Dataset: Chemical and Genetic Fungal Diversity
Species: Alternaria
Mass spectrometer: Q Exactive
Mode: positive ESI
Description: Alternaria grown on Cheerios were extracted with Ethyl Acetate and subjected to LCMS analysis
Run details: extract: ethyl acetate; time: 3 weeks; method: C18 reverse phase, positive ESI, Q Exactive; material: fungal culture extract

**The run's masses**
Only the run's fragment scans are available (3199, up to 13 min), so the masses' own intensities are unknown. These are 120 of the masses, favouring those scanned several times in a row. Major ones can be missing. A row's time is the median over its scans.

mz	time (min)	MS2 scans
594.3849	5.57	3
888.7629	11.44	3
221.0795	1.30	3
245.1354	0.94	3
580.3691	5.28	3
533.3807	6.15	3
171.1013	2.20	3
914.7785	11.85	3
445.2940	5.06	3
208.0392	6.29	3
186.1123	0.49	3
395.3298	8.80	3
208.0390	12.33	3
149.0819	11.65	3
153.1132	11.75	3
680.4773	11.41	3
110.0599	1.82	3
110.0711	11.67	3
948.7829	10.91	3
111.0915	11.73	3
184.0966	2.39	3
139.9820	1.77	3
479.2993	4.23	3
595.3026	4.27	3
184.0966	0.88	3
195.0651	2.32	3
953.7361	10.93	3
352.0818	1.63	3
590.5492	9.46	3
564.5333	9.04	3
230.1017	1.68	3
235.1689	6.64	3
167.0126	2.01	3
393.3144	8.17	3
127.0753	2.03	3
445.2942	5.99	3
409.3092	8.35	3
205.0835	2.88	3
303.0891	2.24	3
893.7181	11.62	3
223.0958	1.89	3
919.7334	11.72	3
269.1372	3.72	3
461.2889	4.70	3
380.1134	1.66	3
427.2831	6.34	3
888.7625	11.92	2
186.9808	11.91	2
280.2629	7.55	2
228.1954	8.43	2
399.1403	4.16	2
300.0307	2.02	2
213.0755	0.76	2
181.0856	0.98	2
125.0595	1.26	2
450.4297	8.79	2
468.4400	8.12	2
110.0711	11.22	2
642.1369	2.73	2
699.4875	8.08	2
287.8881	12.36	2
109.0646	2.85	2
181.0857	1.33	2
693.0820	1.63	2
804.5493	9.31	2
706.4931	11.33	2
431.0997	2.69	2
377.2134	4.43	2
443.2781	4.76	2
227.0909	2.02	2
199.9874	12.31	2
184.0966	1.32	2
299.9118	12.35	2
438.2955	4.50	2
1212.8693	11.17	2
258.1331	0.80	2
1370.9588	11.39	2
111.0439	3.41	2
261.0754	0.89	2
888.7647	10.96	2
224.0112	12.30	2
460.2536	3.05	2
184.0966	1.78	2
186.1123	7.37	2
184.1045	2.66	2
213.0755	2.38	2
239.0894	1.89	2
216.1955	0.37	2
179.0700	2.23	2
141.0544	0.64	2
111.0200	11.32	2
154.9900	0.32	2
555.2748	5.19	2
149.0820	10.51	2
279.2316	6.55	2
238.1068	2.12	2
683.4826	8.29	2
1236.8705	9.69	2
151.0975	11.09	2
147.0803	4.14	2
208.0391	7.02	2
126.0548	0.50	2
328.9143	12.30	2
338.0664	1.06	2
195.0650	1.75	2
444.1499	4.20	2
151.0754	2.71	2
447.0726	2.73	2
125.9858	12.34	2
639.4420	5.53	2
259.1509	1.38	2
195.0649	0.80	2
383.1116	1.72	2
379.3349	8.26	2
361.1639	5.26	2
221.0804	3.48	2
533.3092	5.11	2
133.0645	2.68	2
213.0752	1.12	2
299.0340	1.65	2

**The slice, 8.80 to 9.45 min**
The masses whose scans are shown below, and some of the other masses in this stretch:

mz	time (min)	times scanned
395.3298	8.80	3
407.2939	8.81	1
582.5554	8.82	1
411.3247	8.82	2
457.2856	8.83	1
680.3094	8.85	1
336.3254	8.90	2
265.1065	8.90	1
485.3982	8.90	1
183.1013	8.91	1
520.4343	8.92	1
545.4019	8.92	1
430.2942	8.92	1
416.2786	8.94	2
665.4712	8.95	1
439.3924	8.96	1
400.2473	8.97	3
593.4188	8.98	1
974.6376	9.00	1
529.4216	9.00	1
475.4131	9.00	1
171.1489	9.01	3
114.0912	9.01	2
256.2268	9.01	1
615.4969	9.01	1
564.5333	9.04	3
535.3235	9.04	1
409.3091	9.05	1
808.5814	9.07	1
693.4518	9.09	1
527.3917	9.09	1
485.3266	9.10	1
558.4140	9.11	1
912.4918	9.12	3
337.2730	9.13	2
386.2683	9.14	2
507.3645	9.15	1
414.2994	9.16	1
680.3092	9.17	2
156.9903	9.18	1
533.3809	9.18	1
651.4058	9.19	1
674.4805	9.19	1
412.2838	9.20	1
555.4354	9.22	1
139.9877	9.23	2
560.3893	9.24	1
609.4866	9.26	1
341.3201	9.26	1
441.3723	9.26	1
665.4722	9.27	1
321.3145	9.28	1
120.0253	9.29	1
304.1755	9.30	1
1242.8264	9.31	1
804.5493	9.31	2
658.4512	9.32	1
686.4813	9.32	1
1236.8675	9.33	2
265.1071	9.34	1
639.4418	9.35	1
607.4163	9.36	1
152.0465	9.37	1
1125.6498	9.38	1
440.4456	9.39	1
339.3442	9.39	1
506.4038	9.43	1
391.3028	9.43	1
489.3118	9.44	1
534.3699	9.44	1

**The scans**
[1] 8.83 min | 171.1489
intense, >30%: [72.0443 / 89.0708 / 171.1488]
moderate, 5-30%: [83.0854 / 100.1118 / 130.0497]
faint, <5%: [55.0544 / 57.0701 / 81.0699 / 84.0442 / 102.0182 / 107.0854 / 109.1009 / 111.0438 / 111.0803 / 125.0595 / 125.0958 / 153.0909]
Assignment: Likely formula C9H18N2O ([M+H]+, ion C9H19N2O+). (p = 0.94).
Annotated peaks:
- 171.1488: precursor
- 111.0803: C7H11O+ (C2H8N2 lost)
- 109.1009: C8H13+ (CH6N2O lost)
- 107.0854: C8H11+
- 100.1118: C6H14N+ (C3H5NO lost)
- 89.0708: C3H9N2O+ (C6H10 lost)
- 84.0442: C4H6NO+ (C5H13N lost)
- 83.0854: C6H11+ (C3H8N2O lost)
- 81.0699: C6H9+ (C3H10N2O lost)
- 72.0443: C3H6NO+ (C6H13N lost)
- 55.0544: C4H7+
Possible structures for C9H18N2O [M+H]+ (probability):
- 3-Cyclohexyl-1,1-dimethylurea, CN(C)C(=O)NC1CCCCC1 (0.14)
- something else (0.86)

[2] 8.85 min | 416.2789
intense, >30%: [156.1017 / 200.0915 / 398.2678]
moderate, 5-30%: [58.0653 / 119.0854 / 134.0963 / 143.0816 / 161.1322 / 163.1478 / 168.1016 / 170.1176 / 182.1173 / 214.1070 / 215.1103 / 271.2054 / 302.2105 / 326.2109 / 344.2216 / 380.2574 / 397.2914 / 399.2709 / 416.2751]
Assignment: Level 3: related to the [M+H]+ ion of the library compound, CCC(C)c1c(O)c(C(=O)C2C3C(C)CC(C)CC3C=CC2C2(C)OC2C)c(O)n1C, with -CH2 (-14.0157 Da). Ion C25H38NO4+, neutral C25H37NO4. Most simply one CH2 fewer (demethylated form or lower homolog), position undetermined. The link is tentative.
Annotated peaks:
- 416.2751: precursor
- 398.2678: C25H36NO3+ (H2O lost)
- 380.2574: C25H34NO2+ (2 H2O lost)
- 344.2216: C21H30NO3+ (C4H8O lost)
- 326.2109: C21H28NO2+ (C4H10O2 lost)
- 302.2105: C19H28NO2+
- 214.1070: C10H16NO4+
- 200.0915: C9H14NO4+
- 182.1173: C10H16NO2+
- 170.1176: C9H16NO2+
- 168.1016: C9H14NO2+
- 163.1478: C12H19+
- 161.1322: C12H17+
- 156.1017: C8H14NO2+
- 119.0854: C9H11+

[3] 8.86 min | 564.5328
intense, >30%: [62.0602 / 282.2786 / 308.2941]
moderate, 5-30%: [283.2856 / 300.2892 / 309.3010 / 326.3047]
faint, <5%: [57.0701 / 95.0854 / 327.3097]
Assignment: Likely formula C36H69NO3 ([M+H]+, ion C36H70NO3+). (p = 0.92). Class: Fatty Acyls.
Annotated peaks:
- 326.3047: C20H40NO2+
- 308.2941: C20H38NO+
- 300.2892: C18H38NO2+
- 282.2786: C18H36NO+
- 62.0602: C2H8NO+
Possible structures for C36H69NO3 [M+H]+ (probability):
- N-hexadecanoyl-N-(2-hydroxyethyl)octadec-9-enamide, CCCCCCCCC=CCCCCCCCC(=O)N(CCO)C(=O)CCCCCCCCCCCCCCC (0.19)
- CCCCCCCCC=CCCCCCCCC(=O)NCCOC(=O)CCCCCCCCCCCCCCC (in silico) (0.10)
- CCCCCCCCC=CCCCCCCCC(=O)OCCNC(=O)CCCCCCCCCCCCCCC (in silico) (0.07)
- something else (0.64)

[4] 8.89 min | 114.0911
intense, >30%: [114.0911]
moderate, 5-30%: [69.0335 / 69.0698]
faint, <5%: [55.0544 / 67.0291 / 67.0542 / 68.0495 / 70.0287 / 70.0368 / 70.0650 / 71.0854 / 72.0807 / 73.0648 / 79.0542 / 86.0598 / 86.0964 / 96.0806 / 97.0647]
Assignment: Ion formula C6H12NO+; adduct and structure open. (p = 1.00).
Annotated peaks:
- 114.0911: precursor
- 97.0647: C6H9O+ (NH3 lost)
- 96.0806: C6H10N+ (H2O lost)
- 86.0964: C5H12N+ (CO lost)
- 86.0598: C4H8NO+ (C2H4 lost)
- 79.0542: C6H7+ (H2O + NH3 lost)
- 73.0648: C4H9O+ (C2H3N lost)
- 72.0807: C4H10N+ (C2H2O lost)
- 71.0854: C5H11+ (HNCO lost)
- 70.0650: C4H8N+ (C2H4O lost)
- 70.0287: C3H4NO+ (C3H8 lost)
- 69.0698: C5H9+ (CH3NO lost)
- 69.0335: C4H5O+ (C2H7N lost)
- 68.0495: C4H6N+ (C2H6O lost)
- 67.0542: C5H7+ (CH5NO lost)
- 55.0544: C4H7+ (C2H5NO lost)

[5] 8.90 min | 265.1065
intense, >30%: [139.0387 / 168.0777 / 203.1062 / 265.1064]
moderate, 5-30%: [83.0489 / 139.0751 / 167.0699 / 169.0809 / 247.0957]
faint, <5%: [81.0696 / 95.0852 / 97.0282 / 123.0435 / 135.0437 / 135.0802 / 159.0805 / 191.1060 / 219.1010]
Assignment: Ion formula C14H17O5+; adduct and structure open. (p = 1.00).
Annotated peaks:
- 265.1064: precursor
- 247.0957: C14H15O4+ (H2O lost)
- 203.1062: C13H15O2+ (CH2O3 lost)
- 168.0777: C9H12O3+•
- 167.0699: C9H11O3+ (C5H6O2 lost)
- 139.0751: C8H11O2+
- 139.0387: C7H7O3+
- 135.0437: C8H7O2+
- 97.0282: C5H5O2+
- 95.0852: C7H11+
- 83.0489: C5H7O+

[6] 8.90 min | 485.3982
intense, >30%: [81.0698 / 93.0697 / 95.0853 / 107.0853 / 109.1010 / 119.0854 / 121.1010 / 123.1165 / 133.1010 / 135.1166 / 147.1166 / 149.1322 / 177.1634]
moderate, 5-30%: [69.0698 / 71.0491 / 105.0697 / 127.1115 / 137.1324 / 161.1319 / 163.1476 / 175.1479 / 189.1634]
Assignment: Likely formula C32H52O3 ([M+H]+, ion C32H53O3+). (p = 0.95). Class: Prenol lipids.
Annotated peaks:
- 189.1634: C14H21+
- 177.1634: C13H21+
- 175.1479: C13H19+
- 163.1476: C12H19+
- 161.1319: C12H17+
- 149.1322: C11H17+
- 147.1166: C11H15+
- 137.1324: C10H17+
- 135.1166: C10H15+
- 133.1010: C10H13+
- 127.1115: C8H15O+
- 123.1165: C9H15+
- 121.1010: C9H13+
- 119.0854: C9H11+
- 109.1010: C8H13+
- 107.0853: C8H11+
- 105.0697: C8H9+
- 95.0853: C7H11+
- 93.0697: C7H9+
- 81.0698: C6H9+
- 71.0491: C4H7O+
- 69.0698: C5H9+
Possible structures for C32H52O3 [M+H]+ (probability):
- CC(=O)OC1CCC2(C)C(CCC3(C)C2CCC2C4C5OCC4(CCC5(C)C)CCC23C)C1(C)C (0.07)
- CC(=O)OC1CCC2(C)C3=C(CCC2C1(C)C)C1(C)CCC(C(C)CCC(=O)C(C)C)C1(C)CC3 (0.06)
- CC(=O)OC1CCC23CC24CCC2(C)C(C(C)CCC(=O)C(C)C)CCC2(C)C4CCC3C1(C)C (0.03)
- CC(=O)OC1CC(C)(C)C2CCC3(C)C(CCC4C5C6OCC5(CCC6(C)C)CCC43C)C2(C)C1 (0.03)
- something else (0.81)

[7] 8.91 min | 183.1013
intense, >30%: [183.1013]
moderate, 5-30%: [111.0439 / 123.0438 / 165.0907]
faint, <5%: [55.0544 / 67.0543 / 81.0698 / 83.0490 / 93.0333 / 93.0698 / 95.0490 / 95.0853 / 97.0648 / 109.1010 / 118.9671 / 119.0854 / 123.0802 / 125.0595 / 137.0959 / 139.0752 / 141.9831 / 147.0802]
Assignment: Ion formula C10H15O3+; adduct and structure open. (p = 1.00).
Annotated peaks:
- 183.1013: precursor
- 165.0907: C10H13O2+ (H2O lost)
- 147.0802: C10H11O+ (2 H2O lost)
- 139.0752: C8H11O2+ (C2H4O lost)
- 137.0959: C9H13O+ (CH2O2 lost)
- 125.0595: C7H9O2+ (C3H6O lost)
- 123.0802: C8H11O+ (C2H4O2 lost)
- 123.0438: C7H7O2+ (C3H8O lost)
- 119.0854: C9H11+ (CH2O2 + H2O lost)
- 111.0439: C6H7O2+ (C4H8O lost)
- 109.1010: C8H13+ (C2H2O3 lost)
- 97.0648: C6H9O+ (C4H6O2 lost)
- 95.0853: C7H11+ (C3H4O3 lost)
- 95.0490: C6H7O+ (C4H8O2 lost)
- 93.0698: C7H9+ (C3H6O3 lost)
- 93.0333: C6H5O+ (C4H10O2 lost)
- 83.0490: C5H7O+
- 81.0698: C6H9+
- 67.0543: C5H7+
- 55.0544: C4H7+

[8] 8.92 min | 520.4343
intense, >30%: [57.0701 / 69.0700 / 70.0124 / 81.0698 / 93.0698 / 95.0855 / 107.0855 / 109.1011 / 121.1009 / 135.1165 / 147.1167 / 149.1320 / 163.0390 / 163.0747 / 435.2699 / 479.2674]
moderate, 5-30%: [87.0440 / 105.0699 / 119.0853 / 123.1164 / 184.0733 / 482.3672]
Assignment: Tentative composition C32H58NO4+. (p = 0.83). Class: Prenol lipids.
Annotated peaks:
- 163.0747: C10H11O2+
- 163.0390: C9H7O3+
- 149.1320: C11H17+
- 147.1167: C11H15+
- 135.1165: C10H15+
- 123.1164: C9H15+
- 121.1009: C9H13+
- 119.0853: C9H11+
- 109.1011: C8H13+
- 107.0855: C8H11+
- 105.0699: C8H9+
- 95.0855: C7H11+
- 93.0698: C7H9+
- 87.0440: C4H7O2+
- 81.0698: C6H9+
- 69.0700: C5H9+
- 57.0701: C4H9+

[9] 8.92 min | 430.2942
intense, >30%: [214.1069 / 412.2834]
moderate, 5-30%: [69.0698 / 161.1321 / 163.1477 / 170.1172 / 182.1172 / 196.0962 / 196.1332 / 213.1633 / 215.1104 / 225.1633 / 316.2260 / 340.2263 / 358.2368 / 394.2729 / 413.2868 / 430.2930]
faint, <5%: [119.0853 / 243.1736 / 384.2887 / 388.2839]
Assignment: [M+H]+ of C26H39NO4; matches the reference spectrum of CCC(C)c1c(O)c(C(=O)C2C3C(C)CC(C)CC3C=CC2C2(C)OC2C)c(O)n1C.
Annotated peaks:
- 430.2930: precursor
- 412.2834: C26H38NO3+ (H2O lost)
- 394.2729: C26H36NO2+ (2 H2O lost)
- 388.2839: C24H38NO3+ (C2H2O lost)
- 384.2887: C25H38NO2+ (CH2O2 lost)
- 358.2368: C22H32NO3+ (C4H8O lost)
- 340.2263: C22H30NO2+ (C4H10O2 lost)
- 316.2260: C20H30NO2+
- 243.1736: C17H23O+
- 225.1633: C17H21+
- 214.1069: C10H16NO4+
- 213.1633: C16H21+
- 196.1332: C11H18NO2+
- 196.0962: C10H14NO3+
- 182.1172: C10H16NO2+
- 170.1172: C9H16NO2+
- 163.1477: C12H19+
- 161.1321: C12H17+
- 119.0853: C9H11+
- 69.0698: C5H9+

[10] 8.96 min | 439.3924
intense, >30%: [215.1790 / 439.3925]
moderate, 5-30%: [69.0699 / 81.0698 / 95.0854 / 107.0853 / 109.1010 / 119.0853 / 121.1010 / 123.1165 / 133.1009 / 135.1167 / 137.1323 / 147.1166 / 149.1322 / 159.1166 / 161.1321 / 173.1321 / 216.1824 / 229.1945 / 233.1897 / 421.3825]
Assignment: Ion formula C31H51O+; adduct and structure open. (p = 1.00).
Annotated peaks:
- 439.3925: precursor
- 421.3825: C31H49+ (H2O lost)
- 233.1897: C16H25O+
- 229.1945: C17H25+
- 215.1790: C16H23+
- 173.1321: C13H17+
- 161.1321: C12H17+
- 159.1166: C12H15+
- 149.1322: C11H17+
- 147.1166: C11H15+
- 137.1323: C10H17+
- 135.1167: C10H15+
- 133.1009: C10H13+
- 123.1165: C9H15+
- 121.1010: C9H13+
- 119.0853: C9H11+
- 109.1010: C8H13+
- 107.0853: C8H11+
- 95.0854: C7H11+
- 81.0698: C6H9+
- 69.0699: C5H9+

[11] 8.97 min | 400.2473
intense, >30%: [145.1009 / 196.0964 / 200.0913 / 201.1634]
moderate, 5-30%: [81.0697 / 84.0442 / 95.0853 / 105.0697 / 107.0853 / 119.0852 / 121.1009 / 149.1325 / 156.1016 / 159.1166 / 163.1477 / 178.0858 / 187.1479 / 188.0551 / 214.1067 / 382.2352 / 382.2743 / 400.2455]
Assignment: Likely formula C24H33NO4 ([M+H]+, ion C24H34NO4+). (p = 0.98).
Annotated peaks:
- 400.2455: precursor
- 214.1067: C10H16NO4+
- 201.1634: C15H21+
- 200.0913: C9H14NO4+
- 196.0964: C10H14NO3+
- 187.1479: C14H19+
- 178.0858: C10H12NO2+
- 163.1477: C12H19+
- 159.1166: C12H15+
- 156.1016: C8H14NO2+
- 149.1325: C11H17+
- 145.1009: C11H13+
- 121.1009: C9H13+
- 119.0852: C9H11+
- 107.0853: C8H11+
- 105.0697: C8H9+
- 95.0853: C7H11+
- 84.0442: C4H6NO+
- 81.0697: C6H9+
Possible structures for C24H33NO4 [M+H]+ (probability):
- CC=CC=CC1C=CC2CC(C)CCC2C1(C)C(=O)C1C(=O)NC(C(C)O)C1=O (0.17)
- CC=CC=CC1C=CC2CC(C)CCC2C1(C)C(=O)C1=C(O)C(CO)N(C)C1=O (in silico) (0.07)
- something else (0.76)

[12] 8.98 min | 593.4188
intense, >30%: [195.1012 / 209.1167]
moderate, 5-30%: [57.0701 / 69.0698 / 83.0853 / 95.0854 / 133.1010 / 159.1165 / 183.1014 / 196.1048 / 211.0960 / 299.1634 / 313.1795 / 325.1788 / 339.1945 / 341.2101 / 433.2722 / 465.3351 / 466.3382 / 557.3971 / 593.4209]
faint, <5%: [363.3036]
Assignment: Tentative composition C38H57O5+. (p = 0.76).
Annotated peaks:
- 593.4209: precursor
- 557.3971: C38H53O3+ (2 H2O lost)
- 465.3351: C31H45O3+
- 433.2722: C29H37O3+
- 363.3036: C27H39+
- 341.2101: C22H29O3+
- 339.1945: C22H27O3+
- 325.1788: C21H25O3+
- 313.1795: C20H25O3+
- 299.1634: C19H23O3+
- 211.0960: C11H15O4+
- 209.1167: C12H17O3+
- 195.1012: C11H15O3+
- 183.1014: C10H15O3+
- 159.1165: C12H15+
- 133.1010: C10H13+
- 95.0854: C7H11+
- 83.0853: C6H11+
- 69.0698: C5H9+
- 57.0701: C4H9+

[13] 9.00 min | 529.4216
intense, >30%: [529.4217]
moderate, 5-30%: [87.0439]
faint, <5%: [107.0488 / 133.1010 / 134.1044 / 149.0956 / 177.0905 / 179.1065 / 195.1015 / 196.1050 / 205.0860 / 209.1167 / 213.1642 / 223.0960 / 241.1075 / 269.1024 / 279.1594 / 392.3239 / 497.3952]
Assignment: Mass differences fit CH4O to 497.3952. Small ions: 149.0956 C10H13O+, 133.1010 C10H13+, 107.0488 C7H7O+, 87.0439 C4H7O2+. Tentative formulas, best first: C29H57N2O6+ 0.13. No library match.

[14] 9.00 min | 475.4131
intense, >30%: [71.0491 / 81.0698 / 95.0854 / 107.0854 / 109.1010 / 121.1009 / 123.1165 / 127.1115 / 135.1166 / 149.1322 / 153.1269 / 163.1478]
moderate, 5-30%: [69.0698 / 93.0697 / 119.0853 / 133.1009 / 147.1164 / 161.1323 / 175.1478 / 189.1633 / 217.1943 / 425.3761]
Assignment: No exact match. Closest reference: Panaxadiol, CC1(C)CCCC(C)(C2CCC3(C)C2C(O)CC2C4(C)CCC(O)C(C)(C)C4CCC23C)O1 ([M+H]+ 461.3989), shifted by +14.0157 (+CH2). That gives C31H54O3 ([M+H]+). Likely change: one more CH2 (methylated form or homolog). The scaffold is a hypothesis.
Annotated peaks:
- 425.3761: C30H49O+
- 217.1943: C16H25+
- 189.1633: C14H21+
- 175.1478: C13H19+
- 163.1478: C12H19+
- 161.1323: C12H17+
- 149.1322: C11H17+
- 147.1164: C11H15+
- 135.1166: C10H15+
- 133.1009: C10H13+
- 127.1115: C8H15O+
- 123.1165: C9H15+
- 121.1009: C9H13+
- 119.0853: C9H11+
- 109.1010: C8H13+
- 107.0854: C8H11+
- 95.0854: C7H11+
- 93.0697: C7H9+
- 81.0698: C6H9+
- 71.0491: C4H7O+
- 69.0698: C5H9+

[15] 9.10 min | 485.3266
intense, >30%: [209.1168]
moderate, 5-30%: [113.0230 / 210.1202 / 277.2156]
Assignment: Small ions: 113.0230 C5H5O3+. Tentative formulas, best first: C30H45O5+ 0.16. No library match.

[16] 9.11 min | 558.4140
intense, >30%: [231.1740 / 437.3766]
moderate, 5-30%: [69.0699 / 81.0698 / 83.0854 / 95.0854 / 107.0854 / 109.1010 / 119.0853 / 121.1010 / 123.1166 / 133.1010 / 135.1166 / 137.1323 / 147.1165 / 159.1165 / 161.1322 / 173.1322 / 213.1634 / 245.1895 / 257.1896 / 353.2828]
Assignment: Ion formula C34H56NO5+; adduct and structure open. (p = 1.00).
Annotated peaks:
- 437.3766: C31H49O+
- 353.2828: C25H37O+
- 257.1896: C18H25O+
- 245.1895: C17H25O+
- 231.1740: C16H23O+
- 213.1634: C16H21+
- 173.1322: C13H17+
- 161.1322: C12H17+
- 159.1165: C12H15+
- 147.1165: C11H15+
- 137.1323: C10H17+
- 135.1166: C10H15+
- 133.1010: C10H13+
- 123.1166: C9H15+
- 121.1010: C9H13+
- 119.0853: C9H11+
- 109.1010: C8H13+
- 107.0854: C8H11+
- 95.0854: C7H11+
- 83.0854: C6H11+
- 81.0698: C6H9+
- 69.0699: C5H9+

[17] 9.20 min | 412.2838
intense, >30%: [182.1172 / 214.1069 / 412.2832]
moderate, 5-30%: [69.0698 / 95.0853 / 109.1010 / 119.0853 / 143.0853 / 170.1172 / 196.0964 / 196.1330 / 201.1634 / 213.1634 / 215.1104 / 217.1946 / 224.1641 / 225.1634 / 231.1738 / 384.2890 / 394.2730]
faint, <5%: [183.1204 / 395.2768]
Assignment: Ion formula C26H38NO3+; adduct and structure open. (p = 0.99). Class: Prenol lipids.
Annotated peaks:
- 412.2832: precursor
- 394.2730: C26H36NO2+ (H2O lost)
- 384.2890: C25H38NO2+ (CO lost)
- 231.1738: C16H23O+
- 225.1634: C17H21+
- 224.1641: C13H22NO2+
- 217.1946: C16H25+
- 213.1634: C16H21+
- 201.1634: C15H21+
- 196.1330: C11H18NO2+
- 196.0964: C10H14NO3+
- 182.1172: C10H16NO2+
- 170.1172: C9H16NO2+
- 143.0853: C11H11+
- 119.0853: C9H11+
- 109.1010: C8H13+
- 95.0853: C7H11+
- 69.0698: C5H9+

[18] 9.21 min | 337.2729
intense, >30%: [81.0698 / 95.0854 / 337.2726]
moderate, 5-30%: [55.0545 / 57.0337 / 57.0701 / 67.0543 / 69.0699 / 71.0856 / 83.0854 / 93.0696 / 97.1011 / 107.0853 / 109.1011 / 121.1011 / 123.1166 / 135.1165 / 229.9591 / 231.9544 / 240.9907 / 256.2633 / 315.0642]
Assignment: Tentatively the lipid MG 18:2 (C21H38O4, [M+H-H2O]+). (p = 0.68).
Annotated peaks:
- 337.2726: precursor
- 135.1165: C10H15+
- 123.1166: C9H15+
- 121.1011: C9H13+
- 109.1011: C8H13+
- 107.0853: C8H11+
- 97.1011: C7H13+
- 95.0854: C7H11+
- 93.0696: C7H9+
- 83.0854: C6H11+
- 81.0698: C6H9+
- 71.0856: C5H11+
- 69.0699: C5H9+
- 67.0543: C5H7+
- 57.0701: C4H9+
- 57.0337: C3H5O+
- 55.0545: C4H7+

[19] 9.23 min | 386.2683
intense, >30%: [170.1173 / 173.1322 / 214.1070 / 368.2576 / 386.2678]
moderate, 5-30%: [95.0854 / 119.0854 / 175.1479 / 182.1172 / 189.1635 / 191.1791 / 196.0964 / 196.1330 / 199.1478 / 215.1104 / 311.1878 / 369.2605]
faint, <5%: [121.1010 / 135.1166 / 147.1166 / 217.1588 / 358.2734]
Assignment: Likely formula C24H35NO3 ([M+H]+, ion C24H36NO3+). (p = 0.92).
Annotated peaks:
- 386.2678: precursor
- 368.2576: C24H34NO2+ (H2O lost)
- 358.2734: C23H36NO2+ (CO lost)
- 199.1478: C15H19+
- 196.1330: C11H18NO2+
- 196.0964: C10H14NO3+
- 191.1791: C14H23+
- 189.1635: C14H21+
- 182.1172: C10H16NO2+
- 175.1479: C13H19+
- 173.1322: C13H17+
- 170.1173: C9H16NO2+
- 147.1166: C11H15+
- 135.1166: C10H15+
- 119.0854: C9H11+
- 95.0854: C7H11+

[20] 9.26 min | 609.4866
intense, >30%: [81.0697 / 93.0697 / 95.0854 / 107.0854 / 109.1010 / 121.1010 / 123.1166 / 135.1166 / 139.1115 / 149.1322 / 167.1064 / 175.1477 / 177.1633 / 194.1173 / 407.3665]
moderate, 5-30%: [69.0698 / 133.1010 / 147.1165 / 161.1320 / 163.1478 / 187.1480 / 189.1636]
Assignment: Ion formula C40H65O4+; adduct and structure open. (p = 0.96).
Annotated peaks:
- 407.3665: C30H47+
- 189.1636: C14H21+
- 187.1480: C14H19+
- 177.1633: C13H21+
- 175.1477: C13H19+
- 167.1064: C10H15O2+
- 163.1478: C12H19+
- 161.1320: C12H17+
- 149.1322: C11H17+
- 147.1165: C11H15+
- 139.1115: C9H15O+
- 135.1166: C10H15+
- 133.1010: C10H13+
- 123.1166: C9H15+
- 121.1010: C9H13+
- 109.1010: C8H13+
- 107.0854: C8H11+
- 95.0854: C7H11+
- 93.0697: C7H9+
- 81.0697: C6H9+
- 69.0698: C5H9+

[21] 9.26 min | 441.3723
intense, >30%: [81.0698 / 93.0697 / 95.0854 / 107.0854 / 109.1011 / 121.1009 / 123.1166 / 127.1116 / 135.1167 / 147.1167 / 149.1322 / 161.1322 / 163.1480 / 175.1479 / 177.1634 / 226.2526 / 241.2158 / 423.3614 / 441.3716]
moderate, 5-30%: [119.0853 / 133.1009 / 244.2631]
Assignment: Ion formula C30H49O2+; adduct and structure open. (p = 1.00).
Annotated peaks:
- 441.3716: precursor
- 423.3614: C30H47O+ (H2O lost)
- 241.2158: C15H29O2+
- 177.1634: C13H21+
- 175.1479: C13H19+
- 163.1480: C12H19+
- 161.1322: C12H17+
- 149.1322: C11H17+
- 147.1167: C11H15+
- 135.1167: C10H15+
- 133.1009: C10H13+
- 127.1116: C8H15O+
- 123.1166: C9H15+
- 121.1009: C9H13+
- 119.0853: C9H11+
- 109.1011: C8H13+
- 107.0854: C8H11+
- 95.0854: C7H11+
- 93.0697: C7H9+
- 81.0698: C6H9+

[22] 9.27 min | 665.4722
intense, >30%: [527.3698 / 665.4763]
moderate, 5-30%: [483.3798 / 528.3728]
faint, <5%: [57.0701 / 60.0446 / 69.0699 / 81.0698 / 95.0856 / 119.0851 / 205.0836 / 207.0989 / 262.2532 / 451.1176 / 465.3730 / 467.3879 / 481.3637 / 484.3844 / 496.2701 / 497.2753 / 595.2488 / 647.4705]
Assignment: Small ions: 119.0851 C9H11+, 95.0856 C7H11+, 81.0698 C6H9+, 57.0701 C4H9+. Formula: undetermined. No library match.

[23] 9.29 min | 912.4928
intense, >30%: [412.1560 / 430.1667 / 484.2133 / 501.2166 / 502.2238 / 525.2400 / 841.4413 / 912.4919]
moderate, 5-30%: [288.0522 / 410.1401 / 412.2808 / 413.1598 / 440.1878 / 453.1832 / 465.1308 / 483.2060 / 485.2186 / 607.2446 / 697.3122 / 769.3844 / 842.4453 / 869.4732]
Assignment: Formula: undetermined. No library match.

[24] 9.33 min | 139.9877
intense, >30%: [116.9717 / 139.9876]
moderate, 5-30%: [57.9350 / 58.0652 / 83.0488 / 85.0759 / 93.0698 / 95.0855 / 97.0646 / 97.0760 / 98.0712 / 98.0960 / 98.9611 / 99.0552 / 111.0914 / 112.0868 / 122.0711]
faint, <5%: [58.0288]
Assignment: Formula: undetermined. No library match.

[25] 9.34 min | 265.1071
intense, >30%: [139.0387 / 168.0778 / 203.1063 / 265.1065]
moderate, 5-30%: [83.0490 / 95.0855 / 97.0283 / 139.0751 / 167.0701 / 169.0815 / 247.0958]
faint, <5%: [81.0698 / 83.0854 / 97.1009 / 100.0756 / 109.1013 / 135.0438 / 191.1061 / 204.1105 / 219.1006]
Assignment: Tentatively COc1cc(C(C)C2OC(=O)C=C2C)oc(=O)c1C or a related isomer (C14H16O5, [M+H]+). (p = 0.51).
Annotated peaks:
- 265.1065: precursor
- 247.0958: C14H15O4+ (H2O lost)
- 219.1006: C13H15O3+ (CH2O2 lost)
- 203.1063: C13H15O2+ (CH2O3 lost)
- 168.0778: C9H12O3+•
- 167.0701: C9H11O3+ (C5H6O2 lost)
- 139.0751: C8H11O2+
- 139.0387: C7H7O3+
- 135.0438: C8H7O2+
- 97.0283: C5H5O2+
- 95.0855: C7H11+
- 83.0490: C5H7O+
- 81.0698: C6H9+
Possible structures for C14H16O5 [M+H]+ (probability):
- COc1cc(C(C)C2OC(=O)C=C2C)oc(=O)c1C (0.31)
- something else (0.69)

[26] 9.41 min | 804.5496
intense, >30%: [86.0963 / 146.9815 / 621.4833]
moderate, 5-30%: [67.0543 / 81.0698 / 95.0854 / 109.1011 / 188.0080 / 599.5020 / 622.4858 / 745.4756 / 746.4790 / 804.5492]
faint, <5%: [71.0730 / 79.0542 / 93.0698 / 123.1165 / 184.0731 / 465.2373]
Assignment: Tentatively the lipid PC 36:4 (C44H80NO8P, [M+Na]+). (p = 0.60).
Annotated peaks:
- 804.5492: precursor
- 745.4756: C41H71NaO8P+ (C3H9N lost)
- 188.0080: C4H8NNaO4P+
- 146.9815: C2H5NaO4P+
- 109.1011: C8H13+
- 95.0854: C7H11+
- 86.0963: C5H12N+
- 81.0698: C6H9+
- 67.0543: C5H7+

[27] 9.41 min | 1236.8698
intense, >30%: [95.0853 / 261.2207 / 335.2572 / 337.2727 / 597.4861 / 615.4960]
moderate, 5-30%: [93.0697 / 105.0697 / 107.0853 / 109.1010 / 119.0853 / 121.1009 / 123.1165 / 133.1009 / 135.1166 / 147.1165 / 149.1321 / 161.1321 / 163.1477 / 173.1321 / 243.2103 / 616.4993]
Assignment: Small ions: 173.1321 C13H17+, 163.1477 C12H19+, 161.1321 C12H17+, 149.1321 C11H17+, 147.1165 C11H15+, 135.1166 C10H15+, 133.1009 C10H13+, 123.1165 C9H15+, 121.1009 C9H13+, 119.0853 C9H11+, 109.1010 C8H13+, 107.0853 C8H11+, 105.0697 C8H9+, 95.0853 C7H11+, 93.0697 C7H9+. Formula: undetermined. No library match.

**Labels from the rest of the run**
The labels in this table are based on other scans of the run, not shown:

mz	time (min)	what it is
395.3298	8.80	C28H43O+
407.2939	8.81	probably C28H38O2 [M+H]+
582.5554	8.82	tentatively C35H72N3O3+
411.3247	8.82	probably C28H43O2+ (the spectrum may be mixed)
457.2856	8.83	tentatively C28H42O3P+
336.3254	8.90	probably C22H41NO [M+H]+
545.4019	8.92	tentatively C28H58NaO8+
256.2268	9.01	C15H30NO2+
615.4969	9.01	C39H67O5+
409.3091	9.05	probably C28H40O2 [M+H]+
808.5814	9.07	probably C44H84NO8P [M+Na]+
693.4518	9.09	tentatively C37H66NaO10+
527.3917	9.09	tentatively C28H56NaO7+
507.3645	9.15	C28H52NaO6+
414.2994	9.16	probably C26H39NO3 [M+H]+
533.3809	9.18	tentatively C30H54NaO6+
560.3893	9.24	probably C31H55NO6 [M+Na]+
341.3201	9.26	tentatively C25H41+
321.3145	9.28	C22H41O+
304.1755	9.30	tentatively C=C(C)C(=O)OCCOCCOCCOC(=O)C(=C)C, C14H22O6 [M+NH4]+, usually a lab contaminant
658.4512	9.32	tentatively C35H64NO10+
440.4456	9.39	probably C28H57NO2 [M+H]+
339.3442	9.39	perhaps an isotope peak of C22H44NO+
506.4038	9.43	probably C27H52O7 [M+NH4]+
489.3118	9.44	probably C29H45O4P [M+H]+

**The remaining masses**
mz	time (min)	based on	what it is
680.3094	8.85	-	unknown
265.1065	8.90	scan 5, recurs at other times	C14H17O5+ (perhaps background, or a peak's tail)
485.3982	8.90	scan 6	probably C32H52O3 [M+H]+
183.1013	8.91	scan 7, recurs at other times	C10H15O3+ (perhaps background, or a peak's tail)
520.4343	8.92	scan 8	tentatively C32H58NO4+
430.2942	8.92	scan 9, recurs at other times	putatively CCC(C)c1c(O)c(C(=O)C2C3C(C)CC(C)CC3C=CC2C2(C)OC2C)c(O)n1C, C26H39NO4 [M+H]+ (perhaps background, or a peak's tail)
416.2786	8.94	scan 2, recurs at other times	probably C25H37NO4 [M+H]+ (perhaps background, or a peak's tail)
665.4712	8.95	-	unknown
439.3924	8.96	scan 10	C31H51O+
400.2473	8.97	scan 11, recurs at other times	probably C24H33NO4 [M+H]+ (perhaps background, or a peak's tail)
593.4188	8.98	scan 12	tentatively C38H57O5+
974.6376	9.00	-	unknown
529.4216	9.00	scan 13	unknown
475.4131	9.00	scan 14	probably C31H54O3 [M+H]+
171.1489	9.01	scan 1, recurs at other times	probably C9H18N2O [M+H]+ (perhaps background, or a peak's tail)
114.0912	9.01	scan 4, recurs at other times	C6H12NO+ (perhaps background, or a peak's tail)
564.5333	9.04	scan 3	probably C36H69NO3 [M+H]+
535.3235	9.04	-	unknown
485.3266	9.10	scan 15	unknown
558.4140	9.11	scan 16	C34H56NO5+
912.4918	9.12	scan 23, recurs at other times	unknown (perhaps background, or a peak's tail)
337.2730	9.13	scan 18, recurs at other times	tentatively MG 18:2, C21H38O4 [M+H-H2O]+ (perhaps background, or a peak's tail)
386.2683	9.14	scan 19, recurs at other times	probably C24H35NO3 [M+H]+ (perhaps background, or a peak's tail)
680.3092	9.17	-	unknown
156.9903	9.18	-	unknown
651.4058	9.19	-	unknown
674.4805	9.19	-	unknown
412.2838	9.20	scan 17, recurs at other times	C26H38NO3+ (perhaps background, or a peak's tail)
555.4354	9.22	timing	probably [M+NH4]+ of the molecule that gives 560.3893 (C31H55NO6)
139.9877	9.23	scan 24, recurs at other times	unknown (perhaps background, or a peak's tail)
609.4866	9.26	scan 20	C40H65O4+
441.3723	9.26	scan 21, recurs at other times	C30H49O2+ (perhaps background, or a peak's tail)
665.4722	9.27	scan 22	unknown
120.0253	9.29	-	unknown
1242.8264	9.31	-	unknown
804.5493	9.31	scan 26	tentatively PC 36:4, C44H80NO8P [M+Na]+
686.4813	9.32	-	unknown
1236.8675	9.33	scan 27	unknown
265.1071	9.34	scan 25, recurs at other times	tentatively COc1cc(C(C)C2OC(=O)C=C2C)oc(=O)c1C or an isomer, C14H16O5 [M+H]+ (perhaps background, or a peak's tail)
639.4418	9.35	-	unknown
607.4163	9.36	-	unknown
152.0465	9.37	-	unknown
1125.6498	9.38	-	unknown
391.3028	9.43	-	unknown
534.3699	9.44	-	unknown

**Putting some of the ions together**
- At 9.24 min, 2 masses probably come from one molecule, C31H55NO6: 560.3893 [M+Na]+ and 555.4354 [M+NH4]+.